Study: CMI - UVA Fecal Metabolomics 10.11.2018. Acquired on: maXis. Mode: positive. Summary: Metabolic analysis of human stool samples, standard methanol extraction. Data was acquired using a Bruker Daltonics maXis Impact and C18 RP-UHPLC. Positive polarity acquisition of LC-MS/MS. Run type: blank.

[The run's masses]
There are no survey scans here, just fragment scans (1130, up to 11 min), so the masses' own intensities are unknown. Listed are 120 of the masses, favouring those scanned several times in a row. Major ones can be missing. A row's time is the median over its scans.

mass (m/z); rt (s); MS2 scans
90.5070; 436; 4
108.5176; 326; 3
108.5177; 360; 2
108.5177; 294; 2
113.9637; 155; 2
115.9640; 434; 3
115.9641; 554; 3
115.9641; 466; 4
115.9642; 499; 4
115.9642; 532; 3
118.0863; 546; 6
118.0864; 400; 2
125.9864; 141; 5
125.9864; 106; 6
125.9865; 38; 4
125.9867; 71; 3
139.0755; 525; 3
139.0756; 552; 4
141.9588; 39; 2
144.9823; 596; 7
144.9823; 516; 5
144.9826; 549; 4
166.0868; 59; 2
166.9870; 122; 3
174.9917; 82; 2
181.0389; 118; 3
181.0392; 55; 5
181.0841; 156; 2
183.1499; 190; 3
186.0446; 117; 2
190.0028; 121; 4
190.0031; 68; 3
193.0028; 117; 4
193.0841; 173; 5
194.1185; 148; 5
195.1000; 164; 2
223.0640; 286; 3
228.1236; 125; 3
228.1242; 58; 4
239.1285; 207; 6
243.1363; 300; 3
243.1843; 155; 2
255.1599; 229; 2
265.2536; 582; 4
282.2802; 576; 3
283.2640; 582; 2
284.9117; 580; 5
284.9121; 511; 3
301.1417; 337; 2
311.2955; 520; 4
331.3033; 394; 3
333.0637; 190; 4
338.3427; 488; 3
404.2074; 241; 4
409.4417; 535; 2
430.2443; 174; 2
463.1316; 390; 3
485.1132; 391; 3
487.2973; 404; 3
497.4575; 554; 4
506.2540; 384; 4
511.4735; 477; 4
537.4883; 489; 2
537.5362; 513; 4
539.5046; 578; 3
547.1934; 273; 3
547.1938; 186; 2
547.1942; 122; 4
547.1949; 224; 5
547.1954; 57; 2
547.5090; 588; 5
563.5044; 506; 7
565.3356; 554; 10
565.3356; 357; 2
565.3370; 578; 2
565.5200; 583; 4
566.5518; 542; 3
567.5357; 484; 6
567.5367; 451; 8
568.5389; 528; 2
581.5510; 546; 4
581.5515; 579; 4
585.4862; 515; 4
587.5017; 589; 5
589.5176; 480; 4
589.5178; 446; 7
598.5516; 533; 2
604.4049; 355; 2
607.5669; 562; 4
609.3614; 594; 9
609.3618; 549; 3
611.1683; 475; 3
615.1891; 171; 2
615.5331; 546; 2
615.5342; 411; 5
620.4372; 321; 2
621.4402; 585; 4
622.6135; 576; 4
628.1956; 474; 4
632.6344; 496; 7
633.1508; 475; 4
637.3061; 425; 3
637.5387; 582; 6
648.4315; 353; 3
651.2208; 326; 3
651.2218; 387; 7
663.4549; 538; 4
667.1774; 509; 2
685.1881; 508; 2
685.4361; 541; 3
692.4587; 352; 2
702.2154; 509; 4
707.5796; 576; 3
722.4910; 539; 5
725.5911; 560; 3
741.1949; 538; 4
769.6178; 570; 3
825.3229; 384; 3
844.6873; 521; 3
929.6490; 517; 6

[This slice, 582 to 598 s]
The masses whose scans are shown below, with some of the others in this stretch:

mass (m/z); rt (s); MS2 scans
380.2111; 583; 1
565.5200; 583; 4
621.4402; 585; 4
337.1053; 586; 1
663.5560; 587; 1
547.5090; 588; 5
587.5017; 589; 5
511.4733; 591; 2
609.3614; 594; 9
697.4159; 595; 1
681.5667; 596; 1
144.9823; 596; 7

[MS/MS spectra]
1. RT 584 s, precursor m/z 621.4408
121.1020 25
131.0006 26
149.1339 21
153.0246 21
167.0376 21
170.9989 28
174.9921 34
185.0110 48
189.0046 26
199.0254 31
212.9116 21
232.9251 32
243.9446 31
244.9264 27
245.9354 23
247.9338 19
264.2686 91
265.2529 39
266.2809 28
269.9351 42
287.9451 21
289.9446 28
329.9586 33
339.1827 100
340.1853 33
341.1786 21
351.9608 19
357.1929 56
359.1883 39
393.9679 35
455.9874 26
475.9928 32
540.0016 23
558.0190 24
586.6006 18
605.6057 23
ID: Fragments with one fitting formula: 149.1339 C11H17+, 121.1020 C9H13+.

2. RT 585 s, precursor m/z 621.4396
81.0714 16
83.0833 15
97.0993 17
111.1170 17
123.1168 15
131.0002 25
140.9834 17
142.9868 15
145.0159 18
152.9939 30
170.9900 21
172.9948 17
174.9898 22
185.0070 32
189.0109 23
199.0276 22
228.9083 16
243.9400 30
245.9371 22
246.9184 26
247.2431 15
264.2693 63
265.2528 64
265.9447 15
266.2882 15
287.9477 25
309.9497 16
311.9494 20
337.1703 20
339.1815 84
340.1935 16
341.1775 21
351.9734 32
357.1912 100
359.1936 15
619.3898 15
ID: Fragments with one fitting formula: 123.1168 C9H15+, 111.1170 C8H15+.

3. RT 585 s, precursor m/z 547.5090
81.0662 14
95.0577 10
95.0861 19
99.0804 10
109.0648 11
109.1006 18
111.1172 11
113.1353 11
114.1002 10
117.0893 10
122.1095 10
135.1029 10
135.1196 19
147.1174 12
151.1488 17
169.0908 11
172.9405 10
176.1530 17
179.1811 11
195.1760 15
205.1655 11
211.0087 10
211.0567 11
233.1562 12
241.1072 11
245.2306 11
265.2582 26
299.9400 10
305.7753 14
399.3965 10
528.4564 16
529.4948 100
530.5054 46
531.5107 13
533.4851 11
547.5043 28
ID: Best ion formula, uncertain: C36H67O3+. (p = 0.74).
Peak assignments:
- 547.5043: C36H67O3+ (precursor)
- 530.5054: C36H66O2+•
- 529.4948: C36H65O2+ (H2O lost)
- 399.3965: C29H51+
- 195.1760: C13H23O+
- 179.1811: C13H23+
- 151.1488: C11H19+
- 147.1174: C11H15+
- 135.1029: C6H15O3+
- 111.1172: C8H15+
- 109.1006: C8H13+
- 109.0648: C7H9O+
- 99.0804: C6H11O+
- 95.0861: C7H11+

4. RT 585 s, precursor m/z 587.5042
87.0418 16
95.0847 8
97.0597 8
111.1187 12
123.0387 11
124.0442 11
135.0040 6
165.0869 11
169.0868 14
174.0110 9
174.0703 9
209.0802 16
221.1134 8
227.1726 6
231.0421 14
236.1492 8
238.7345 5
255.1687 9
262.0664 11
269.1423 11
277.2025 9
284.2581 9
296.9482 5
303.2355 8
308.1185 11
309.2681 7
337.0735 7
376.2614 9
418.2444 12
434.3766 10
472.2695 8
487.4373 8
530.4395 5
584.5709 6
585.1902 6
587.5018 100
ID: Best ion formula, uncertain: C38H67O4+. This scan alone may not settle the call.

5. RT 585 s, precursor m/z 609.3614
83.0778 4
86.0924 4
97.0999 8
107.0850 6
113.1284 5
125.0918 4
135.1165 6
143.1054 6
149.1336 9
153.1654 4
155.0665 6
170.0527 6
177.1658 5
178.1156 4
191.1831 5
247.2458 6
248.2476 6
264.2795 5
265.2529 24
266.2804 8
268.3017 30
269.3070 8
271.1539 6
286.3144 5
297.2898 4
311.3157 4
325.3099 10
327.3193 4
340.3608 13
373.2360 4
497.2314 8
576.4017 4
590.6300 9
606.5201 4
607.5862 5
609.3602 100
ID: Fragments with one fitting formula: 149.1336 C11H17+.

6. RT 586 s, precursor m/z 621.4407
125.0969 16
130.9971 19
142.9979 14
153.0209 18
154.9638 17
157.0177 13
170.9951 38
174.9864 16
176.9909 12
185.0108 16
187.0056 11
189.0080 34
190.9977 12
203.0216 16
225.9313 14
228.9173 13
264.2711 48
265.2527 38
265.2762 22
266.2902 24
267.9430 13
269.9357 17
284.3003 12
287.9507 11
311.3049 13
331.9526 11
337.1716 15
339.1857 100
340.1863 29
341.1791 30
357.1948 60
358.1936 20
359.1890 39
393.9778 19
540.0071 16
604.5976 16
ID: Fragments with one fitting formula: 142.9979 C5H3O5+, 125.0969 C8H13O+.

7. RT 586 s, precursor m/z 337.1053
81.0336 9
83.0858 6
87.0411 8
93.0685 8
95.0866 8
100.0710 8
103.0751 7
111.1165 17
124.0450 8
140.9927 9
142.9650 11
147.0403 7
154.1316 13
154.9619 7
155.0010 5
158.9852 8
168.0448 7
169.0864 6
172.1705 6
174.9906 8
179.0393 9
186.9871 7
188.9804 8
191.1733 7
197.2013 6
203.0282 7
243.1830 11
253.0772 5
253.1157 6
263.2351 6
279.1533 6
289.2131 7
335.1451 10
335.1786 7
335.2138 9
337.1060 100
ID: Best ion formula, uncertain: C18H18NaO5+. This scan alone may not settle the call.

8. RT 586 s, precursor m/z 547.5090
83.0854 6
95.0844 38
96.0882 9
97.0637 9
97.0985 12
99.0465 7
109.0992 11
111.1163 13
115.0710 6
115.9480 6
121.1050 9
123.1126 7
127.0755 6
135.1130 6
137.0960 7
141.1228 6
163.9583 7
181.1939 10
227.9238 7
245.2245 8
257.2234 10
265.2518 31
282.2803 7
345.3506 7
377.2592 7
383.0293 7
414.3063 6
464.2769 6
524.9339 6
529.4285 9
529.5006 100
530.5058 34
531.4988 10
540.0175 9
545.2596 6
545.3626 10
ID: Best ion formula, uncertain: C36H67O3+. (p = 0.89).
Peak assignments:
- 529.5006: C36H65O2+ (H2O lost)
- 345.3506: C25H45+
- 265.2518: C18H33O+
- 137.0960: C9H13O+
- 127.0755: C7H11O2+
- 111.1163: C8H15+
- 97.0637: C6H9O+
- 95.0844: C7H11+
- 83.0854: C6H11+

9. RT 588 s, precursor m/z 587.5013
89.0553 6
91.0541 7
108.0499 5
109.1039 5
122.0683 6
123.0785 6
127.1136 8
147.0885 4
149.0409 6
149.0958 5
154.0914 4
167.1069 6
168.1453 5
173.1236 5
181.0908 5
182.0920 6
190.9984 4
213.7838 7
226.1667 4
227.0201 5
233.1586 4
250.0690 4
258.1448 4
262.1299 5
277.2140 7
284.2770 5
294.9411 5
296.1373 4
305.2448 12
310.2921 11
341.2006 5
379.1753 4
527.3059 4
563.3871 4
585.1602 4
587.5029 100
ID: Best ion formula, uncertain: C38H67O4+. This scan alone may not settle the call.

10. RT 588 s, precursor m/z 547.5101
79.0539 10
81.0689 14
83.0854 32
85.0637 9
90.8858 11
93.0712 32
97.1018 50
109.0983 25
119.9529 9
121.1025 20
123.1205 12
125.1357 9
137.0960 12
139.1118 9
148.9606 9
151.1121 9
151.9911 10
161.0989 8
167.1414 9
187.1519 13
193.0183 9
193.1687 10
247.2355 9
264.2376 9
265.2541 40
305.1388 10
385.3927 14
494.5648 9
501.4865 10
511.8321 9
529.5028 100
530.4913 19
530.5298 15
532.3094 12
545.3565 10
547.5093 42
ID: Best ion formula, uncertain: C36H67O3+. (p = 0.73).
Peak assignments:
- 547.5093: C36H67O3+ (precursor)
- 529.5028: C36H65O2+ (H2O lost)
- 265.2541: C18H33O+
- 151.1121: C10H15O+
- 139.1118: C9H15O+
- 137.0960: C9H13O+
- 121.1025: C9H13+
- 97.1018: C7H13+
- 93.0712: C7H9+
- 83.0854: C6H11+
- 81.0689: C6H9+
- 79.0539: C6H7+

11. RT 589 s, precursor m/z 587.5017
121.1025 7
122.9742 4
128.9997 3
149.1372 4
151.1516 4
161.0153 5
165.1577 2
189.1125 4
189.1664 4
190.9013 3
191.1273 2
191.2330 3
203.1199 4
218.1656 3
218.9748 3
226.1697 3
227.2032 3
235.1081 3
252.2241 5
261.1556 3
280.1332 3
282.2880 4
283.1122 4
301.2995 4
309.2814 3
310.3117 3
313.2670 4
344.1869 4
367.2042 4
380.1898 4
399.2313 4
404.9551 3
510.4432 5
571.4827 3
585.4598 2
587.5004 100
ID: Best ion formula, uncertain: C38H67O4+. This scan alone may not settle the call.

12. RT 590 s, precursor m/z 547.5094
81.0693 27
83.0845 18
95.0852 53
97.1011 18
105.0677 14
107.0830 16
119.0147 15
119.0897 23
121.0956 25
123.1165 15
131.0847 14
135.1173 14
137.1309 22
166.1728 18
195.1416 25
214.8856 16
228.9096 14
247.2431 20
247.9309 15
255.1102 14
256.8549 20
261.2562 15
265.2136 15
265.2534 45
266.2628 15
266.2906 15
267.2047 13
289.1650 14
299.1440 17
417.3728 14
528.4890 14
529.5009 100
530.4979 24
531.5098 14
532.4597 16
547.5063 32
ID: Best ion formula, uncertain: C36H67O3+.

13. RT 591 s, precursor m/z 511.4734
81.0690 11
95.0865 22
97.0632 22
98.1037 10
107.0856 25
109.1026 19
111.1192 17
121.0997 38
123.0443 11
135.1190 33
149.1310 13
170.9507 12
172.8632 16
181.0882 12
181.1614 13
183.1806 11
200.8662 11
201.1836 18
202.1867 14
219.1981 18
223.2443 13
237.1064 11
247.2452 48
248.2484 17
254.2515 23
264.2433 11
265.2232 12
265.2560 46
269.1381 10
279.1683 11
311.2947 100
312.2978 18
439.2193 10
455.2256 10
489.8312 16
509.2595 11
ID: Best ion formula, uncertain: C32H63O4+. This scan alone may not settle the call. Some main peaks are unassigned, so the spectrum may be mixed.

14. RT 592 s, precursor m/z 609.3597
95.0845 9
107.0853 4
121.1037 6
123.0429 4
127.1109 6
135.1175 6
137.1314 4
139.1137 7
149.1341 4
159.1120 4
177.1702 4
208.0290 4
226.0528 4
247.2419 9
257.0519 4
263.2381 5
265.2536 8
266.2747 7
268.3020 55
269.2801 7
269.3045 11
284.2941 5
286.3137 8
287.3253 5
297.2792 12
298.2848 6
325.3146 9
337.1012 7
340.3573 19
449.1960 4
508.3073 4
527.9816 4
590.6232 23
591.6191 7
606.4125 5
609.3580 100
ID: Fragments with one fitting formula: 135.1175 C10H15+, 107.0853 C8H11+.

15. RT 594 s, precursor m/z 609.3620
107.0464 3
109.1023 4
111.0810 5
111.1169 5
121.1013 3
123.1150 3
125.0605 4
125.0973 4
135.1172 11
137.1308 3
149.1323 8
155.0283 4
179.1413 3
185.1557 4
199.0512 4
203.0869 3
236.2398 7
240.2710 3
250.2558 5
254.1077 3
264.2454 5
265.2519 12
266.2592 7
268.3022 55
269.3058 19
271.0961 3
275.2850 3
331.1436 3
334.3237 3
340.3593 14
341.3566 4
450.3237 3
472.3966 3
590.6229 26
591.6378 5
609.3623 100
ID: Fragments with one fitting formula: 149.1323 C11H17+, 135.1172 C10H15+, 125.0973 C8H13O+, 111.1169 C8H15+, 109.1023 C8H13+.

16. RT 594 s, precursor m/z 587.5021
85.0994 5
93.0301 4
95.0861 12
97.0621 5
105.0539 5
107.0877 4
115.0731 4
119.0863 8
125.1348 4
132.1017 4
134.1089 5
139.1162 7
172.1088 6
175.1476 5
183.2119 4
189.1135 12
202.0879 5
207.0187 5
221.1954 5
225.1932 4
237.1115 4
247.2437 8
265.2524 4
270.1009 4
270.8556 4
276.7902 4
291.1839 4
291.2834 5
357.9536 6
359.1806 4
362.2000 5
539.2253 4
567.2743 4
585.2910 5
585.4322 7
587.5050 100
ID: Best ion formula, uncertain: C38H67O4+. This scan alone may not settle the call.

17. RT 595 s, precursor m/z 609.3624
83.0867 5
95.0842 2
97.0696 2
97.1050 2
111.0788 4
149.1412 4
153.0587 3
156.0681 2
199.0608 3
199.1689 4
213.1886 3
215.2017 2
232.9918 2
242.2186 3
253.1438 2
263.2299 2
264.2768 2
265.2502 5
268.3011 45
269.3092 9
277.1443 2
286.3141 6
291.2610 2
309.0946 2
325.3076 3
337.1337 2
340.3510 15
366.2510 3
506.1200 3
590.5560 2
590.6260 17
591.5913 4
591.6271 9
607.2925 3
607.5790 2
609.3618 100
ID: Fragments with one fitting formula: 149.1412 C5H17N4O+, 83.0867 C6H11+.

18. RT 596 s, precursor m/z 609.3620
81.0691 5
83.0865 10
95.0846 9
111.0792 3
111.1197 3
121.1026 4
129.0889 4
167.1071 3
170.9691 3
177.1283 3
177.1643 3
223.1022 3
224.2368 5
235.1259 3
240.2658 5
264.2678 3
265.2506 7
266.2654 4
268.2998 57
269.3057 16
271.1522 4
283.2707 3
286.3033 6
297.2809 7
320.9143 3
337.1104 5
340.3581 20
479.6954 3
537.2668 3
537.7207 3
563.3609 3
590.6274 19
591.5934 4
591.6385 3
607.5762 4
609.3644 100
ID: Fragments with one fitting formula: 121.1026 C9H13+, 83.0865 C6H11+.

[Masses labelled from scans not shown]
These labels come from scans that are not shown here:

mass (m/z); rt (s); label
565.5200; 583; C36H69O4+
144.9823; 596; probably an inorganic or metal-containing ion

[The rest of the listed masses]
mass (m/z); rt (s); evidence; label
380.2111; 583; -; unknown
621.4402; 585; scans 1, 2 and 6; unknown
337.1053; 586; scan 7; tentatively C18H18NaO5+
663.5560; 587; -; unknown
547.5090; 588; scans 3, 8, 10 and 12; tentatively C36H67O3+
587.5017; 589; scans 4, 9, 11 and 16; tentatively C38H67O4+
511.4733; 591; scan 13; tentatively C32H63O4+ (the spectrum may be mixed)
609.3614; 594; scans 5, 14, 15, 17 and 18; unknown
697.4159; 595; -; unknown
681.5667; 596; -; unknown